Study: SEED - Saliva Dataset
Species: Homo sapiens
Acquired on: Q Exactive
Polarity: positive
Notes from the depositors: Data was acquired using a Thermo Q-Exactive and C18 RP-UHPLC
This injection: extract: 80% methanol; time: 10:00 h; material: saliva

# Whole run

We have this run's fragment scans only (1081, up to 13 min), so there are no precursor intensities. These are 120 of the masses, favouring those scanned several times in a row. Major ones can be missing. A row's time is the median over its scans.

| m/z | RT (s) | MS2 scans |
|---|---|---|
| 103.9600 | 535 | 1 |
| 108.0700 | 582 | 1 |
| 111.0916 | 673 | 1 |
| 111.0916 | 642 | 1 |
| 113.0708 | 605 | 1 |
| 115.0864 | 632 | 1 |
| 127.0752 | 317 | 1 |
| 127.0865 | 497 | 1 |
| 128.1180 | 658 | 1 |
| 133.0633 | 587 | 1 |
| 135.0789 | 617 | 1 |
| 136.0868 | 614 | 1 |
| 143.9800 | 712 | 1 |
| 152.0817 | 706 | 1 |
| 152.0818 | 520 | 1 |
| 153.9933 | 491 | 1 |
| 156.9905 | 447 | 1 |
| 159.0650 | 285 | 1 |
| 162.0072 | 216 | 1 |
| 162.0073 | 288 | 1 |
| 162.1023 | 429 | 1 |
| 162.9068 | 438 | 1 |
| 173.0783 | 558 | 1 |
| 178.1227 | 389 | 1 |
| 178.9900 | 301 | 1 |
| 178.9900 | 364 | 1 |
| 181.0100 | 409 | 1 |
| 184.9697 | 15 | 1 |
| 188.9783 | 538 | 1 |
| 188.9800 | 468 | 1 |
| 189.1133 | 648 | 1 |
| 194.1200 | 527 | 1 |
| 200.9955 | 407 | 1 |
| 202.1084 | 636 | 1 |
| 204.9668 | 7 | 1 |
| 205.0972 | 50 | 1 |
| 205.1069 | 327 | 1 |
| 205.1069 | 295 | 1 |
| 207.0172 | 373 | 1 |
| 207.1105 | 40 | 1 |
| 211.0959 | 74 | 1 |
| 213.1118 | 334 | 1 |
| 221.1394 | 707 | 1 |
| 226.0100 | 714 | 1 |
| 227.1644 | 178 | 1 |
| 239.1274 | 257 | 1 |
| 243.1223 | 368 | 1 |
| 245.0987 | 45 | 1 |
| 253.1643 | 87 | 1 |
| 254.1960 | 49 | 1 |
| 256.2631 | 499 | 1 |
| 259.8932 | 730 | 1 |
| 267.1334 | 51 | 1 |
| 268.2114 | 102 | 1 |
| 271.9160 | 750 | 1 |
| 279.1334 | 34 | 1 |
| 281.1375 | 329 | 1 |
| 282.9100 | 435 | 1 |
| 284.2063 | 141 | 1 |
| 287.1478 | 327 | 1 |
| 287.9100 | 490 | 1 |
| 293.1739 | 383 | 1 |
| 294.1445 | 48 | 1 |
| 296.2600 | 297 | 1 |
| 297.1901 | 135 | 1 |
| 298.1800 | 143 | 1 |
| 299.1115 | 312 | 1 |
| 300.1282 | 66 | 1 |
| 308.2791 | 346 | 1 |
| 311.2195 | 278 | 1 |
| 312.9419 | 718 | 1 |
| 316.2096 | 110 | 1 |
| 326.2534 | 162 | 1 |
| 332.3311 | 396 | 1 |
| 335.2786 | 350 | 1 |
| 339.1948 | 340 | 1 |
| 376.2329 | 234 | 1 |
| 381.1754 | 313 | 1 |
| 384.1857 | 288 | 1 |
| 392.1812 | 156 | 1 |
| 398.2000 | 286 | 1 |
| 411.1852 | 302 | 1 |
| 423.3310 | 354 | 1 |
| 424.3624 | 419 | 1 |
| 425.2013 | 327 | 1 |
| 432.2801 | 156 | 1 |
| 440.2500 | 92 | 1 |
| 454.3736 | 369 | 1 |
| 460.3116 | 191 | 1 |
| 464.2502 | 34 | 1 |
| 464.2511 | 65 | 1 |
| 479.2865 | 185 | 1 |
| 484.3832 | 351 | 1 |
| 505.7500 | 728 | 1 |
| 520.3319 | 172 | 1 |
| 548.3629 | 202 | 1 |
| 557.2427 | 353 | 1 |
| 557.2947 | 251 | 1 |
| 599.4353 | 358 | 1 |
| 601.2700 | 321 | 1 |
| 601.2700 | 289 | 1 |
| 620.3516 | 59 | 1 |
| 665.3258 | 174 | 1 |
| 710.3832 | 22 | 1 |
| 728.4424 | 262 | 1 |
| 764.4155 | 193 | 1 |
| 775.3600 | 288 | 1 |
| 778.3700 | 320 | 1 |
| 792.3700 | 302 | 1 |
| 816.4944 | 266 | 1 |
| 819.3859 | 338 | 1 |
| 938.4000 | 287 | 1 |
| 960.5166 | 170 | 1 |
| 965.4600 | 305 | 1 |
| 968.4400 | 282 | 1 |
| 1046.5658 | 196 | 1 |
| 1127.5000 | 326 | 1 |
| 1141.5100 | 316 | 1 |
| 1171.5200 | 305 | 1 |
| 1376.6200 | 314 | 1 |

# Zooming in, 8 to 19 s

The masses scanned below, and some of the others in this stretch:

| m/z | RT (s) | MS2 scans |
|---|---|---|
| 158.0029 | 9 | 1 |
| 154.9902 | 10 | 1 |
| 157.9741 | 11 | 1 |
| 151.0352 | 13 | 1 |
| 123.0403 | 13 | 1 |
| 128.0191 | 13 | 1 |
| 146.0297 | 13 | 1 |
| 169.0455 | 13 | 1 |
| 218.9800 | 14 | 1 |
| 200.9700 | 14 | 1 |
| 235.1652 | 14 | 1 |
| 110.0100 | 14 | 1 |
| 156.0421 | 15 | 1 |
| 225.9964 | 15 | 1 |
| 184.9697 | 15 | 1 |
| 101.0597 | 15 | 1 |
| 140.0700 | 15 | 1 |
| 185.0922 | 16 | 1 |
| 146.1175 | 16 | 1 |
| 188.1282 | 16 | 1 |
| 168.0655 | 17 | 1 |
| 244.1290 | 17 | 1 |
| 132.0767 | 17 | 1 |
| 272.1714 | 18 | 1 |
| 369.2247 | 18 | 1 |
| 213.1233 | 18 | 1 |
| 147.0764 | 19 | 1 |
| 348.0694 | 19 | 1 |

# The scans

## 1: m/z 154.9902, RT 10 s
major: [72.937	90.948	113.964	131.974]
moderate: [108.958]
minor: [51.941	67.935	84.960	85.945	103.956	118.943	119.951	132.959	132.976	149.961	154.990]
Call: Reads as inorganic or metal-containing ion.

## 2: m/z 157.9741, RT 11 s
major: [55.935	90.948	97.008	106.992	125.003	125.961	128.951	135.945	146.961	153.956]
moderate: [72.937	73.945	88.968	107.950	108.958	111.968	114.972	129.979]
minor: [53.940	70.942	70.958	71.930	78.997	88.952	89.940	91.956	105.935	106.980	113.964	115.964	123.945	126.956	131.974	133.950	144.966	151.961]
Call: Reads as inorganic or metal-containing ion.

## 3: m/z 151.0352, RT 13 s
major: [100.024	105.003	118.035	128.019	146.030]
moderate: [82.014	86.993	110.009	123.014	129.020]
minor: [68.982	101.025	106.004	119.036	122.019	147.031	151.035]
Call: Likely magnesium adduct ion: MgC5H7N2O2+.

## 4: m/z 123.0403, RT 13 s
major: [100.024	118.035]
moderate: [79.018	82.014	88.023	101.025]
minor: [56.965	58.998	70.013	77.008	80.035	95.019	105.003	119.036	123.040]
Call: Likely magnesium adduct ion: MgC4H7N2O+.

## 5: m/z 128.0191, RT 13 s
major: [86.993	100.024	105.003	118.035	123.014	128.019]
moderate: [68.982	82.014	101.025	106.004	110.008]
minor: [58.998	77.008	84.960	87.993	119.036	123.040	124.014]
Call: Likely magnesium adduct ion: MgC3H6NO3+.

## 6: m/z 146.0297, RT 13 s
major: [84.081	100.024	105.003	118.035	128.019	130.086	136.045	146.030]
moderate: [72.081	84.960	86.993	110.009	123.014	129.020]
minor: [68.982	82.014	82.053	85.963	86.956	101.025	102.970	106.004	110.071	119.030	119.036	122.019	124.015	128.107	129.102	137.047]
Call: Likely magnesium adduct ion: MgC3H8NO4+.

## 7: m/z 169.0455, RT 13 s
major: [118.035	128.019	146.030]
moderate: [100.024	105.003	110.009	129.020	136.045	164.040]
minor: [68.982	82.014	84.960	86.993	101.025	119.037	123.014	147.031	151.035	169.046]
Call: Likely magnesium adduct ion: MgC5H9N2O3+. A better scan would help confirm this.

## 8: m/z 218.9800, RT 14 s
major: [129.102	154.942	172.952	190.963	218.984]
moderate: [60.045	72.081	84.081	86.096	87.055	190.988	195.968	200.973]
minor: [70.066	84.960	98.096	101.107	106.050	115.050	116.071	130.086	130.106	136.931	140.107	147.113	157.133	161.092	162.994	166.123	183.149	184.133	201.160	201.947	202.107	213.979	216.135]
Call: Likely iron adduct ion: FeC3H10NO5Na+.

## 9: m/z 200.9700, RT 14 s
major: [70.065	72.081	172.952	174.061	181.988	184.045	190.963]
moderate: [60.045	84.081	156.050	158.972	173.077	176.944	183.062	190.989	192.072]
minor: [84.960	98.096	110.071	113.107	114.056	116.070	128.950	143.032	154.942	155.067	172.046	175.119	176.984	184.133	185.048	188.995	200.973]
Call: Reads as inorganic or metal-containing ion. A better scan would help confirm this.

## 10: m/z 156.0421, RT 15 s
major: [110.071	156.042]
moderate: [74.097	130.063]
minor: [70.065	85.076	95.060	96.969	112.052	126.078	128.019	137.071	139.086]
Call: Reads as inorganic or metal-containing ion. A better scan would help confirm this.

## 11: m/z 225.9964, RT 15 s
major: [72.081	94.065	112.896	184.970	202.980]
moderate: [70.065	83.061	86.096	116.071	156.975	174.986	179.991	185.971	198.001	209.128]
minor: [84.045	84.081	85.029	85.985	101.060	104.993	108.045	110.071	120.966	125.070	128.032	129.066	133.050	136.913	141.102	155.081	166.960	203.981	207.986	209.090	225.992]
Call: Precursor loses CH2O2 to 179.991.

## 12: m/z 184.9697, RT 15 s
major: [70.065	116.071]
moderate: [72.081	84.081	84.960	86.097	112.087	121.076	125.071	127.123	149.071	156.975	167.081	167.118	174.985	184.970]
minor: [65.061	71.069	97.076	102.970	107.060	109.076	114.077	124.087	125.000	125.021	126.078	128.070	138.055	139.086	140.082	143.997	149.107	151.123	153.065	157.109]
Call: Precursor loses CO to 156.975.

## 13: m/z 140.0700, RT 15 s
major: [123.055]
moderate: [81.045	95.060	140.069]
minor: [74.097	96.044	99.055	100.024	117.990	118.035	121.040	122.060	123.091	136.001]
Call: Ion formula probably C7H10NO2+. The call may need more than this one scan. Much of the strong signal is not assigned to this ion.

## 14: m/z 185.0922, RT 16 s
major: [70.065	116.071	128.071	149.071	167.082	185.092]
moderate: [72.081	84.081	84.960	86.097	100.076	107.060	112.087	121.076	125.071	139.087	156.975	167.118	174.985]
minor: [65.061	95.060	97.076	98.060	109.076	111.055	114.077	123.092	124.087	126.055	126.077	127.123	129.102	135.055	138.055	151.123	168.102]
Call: Ion formula C8H13N2O3+; adduct and structure open.
Peak formulas, by exact mass: 70.065: C4H8N+; 72.081: C4H10N+; 84.081: C5H10N+; 86.097: C5H12N+; 100.076: C5H10NO+; 107.060: C6H7N2+; 109.076: C6H9N2+; 116.071: C5H10NO2+; 121.076: C7H9N2+; 125.071: C6H9N2O+; 128.071: C6H10NO2+; 138.055: C7H8NO2+; 139.087: C7H11N2O+; 149.071: C8H9N2O+; 167.082: C8H11N2O2+; 185.092: precursor

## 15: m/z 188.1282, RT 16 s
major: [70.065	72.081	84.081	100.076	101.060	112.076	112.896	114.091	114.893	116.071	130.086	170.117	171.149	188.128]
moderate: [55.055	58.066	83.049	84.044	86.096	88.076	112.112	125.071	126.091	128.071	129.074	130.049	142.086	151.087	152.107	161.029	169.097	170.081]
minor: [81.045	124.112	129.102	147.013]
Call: Ion C9H18NO3+, likely [M+H]+ of C9H17NO3; structure open.
Peak formulas, by exact mass: 55.055: C4H7+; 58.066: C3H8N+; 70.065: C4H8N+; 72.081: C4H10N+; 83.049: C5H7O+; 84.044: C4H6NO+; 84.081: C5H10N+; 86.096: C5H12N+; 88.076: C4H10NO+; 100.076: C5H10NO+; 101.060: C5H9O2+; 112.076: C6H10NO+; 112.112: C7H14N+; 114.091: C6H12NO+; 116.071: C5H10NO2+; 126.091: C7H12NO+; 128.071: C6H10NO2+; 130.049: C5H8NO3+; 130.086: C6H12NO2+; 142.086: C7H12NO2+; 152.107: C9H14NO+; 170.117: C9H16NO2+; 188.128: precursor

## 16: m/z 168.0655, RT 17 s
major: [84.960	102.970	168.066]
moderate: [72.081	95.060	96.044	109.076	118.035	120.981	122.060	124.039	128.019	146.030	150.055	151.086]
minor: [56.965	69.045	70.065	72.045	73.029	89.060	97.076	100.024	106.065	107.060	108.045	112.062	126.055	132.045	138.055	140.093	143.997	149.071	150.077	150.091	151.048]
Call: Ion formula probably C8H10NO3+.

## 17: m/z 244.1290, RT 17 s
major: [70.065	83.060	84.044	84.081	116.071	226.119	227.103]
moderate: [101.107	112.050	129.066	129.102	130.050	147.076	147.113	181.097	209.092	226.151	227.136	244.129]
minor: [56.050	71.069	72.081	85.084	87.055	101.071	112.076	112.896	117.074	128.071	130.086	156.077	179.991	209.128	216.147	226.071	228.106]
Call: [M+H]+ of C10H17N3O4; a weak lead is glutaminylproline, NC(=O)CCC(N)C(=O)N1CCCC1C(=O)O or something close to it.
Peak formulas, by exact mass: 70.065: C4H8N+; 83.060: C4H7N2+; 84.044: C4H6NO+; 84.081: C5H10N+; 101.107: C5H13N2+; 112.050: C4H6N3O+; 116.071: C5H10NO2+; 129.066: C5H9N2O2+; 129.102: C6H13N2O+; 130.050: C5H8NO3+; 147.076: C5H11N2O3+; 147.113: C6H15N2O2+; 181.097: C9H13N2O2+; 209.092: C10H13N2O3+; 226.119: C10H16N3O3+; 227.103: C10H15N2O4+; 244.129: precursor

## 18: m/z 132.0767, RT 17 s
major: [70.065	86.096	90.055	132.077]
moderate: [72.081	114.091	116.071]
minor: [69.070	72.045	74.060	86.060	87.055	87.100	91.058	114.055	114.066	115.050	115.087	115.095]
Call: [M+H]+ of C4H9N3O2, probably Creatine, CN(CC(=O)O)C(=N)N.

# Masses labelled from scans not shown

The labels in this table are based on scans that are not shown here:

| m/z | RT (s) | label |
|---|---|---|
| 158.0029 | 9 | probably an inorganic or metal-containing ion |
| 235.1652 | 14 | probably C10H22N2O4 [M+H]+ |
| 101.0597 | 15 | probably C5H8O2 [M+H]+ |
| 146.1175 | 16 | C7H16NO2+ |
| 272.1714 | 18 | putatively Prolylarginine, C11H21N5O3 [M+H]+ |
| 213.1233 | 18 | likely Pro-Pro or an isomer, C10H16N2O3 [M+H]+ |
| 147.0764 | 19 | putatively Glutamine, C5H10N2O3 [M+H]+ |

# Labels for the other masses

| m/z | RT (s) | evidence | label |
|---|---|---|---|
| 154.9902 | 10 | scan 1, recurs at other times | probably an inorganic or metal-containing ion (perhaps background, or a peak's tail) |
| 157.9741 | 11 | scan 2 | probably an inorganic or metal-containing ion |
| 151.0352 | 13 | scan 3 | probably a magnesium adduct ion |
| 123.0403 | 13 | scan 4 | probably a magnesium adduct ion |
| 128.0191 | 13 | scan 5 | probably a magnesium adduct ion |
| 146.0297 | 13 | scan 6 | probably a magnesium adduct ion |
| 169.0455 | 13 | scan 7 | probably a magnesium adduct ion |
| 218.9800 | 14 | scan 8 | probably an iron adduct ion |
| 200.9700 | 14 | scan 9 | probably an inorganic or metal-containing ion |
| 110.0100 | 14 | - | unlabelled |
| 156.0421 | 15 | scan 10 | probably an inorganic or metal-containing ion |
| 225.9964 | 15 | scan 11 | unlabelled |
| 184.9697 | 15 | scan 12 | unlabelled |
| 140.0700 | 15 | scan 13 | tentatively C7H10NO2+ (the spectrum may be mixed) |
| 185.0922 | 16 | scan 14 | C8H13N2O3+ |
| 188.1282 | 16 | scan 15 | probably C9H17NO3 [M+H]+ |
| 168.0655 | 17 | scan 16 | tentatively C8H10NO3+ |
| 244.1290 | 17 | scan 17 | tentatively glutaminylproline or an isomer, C10H17N3O4 [M+H]+ |
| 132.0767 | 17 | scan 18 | likely Creatine, C4H9N3O2 [M+H]+ |
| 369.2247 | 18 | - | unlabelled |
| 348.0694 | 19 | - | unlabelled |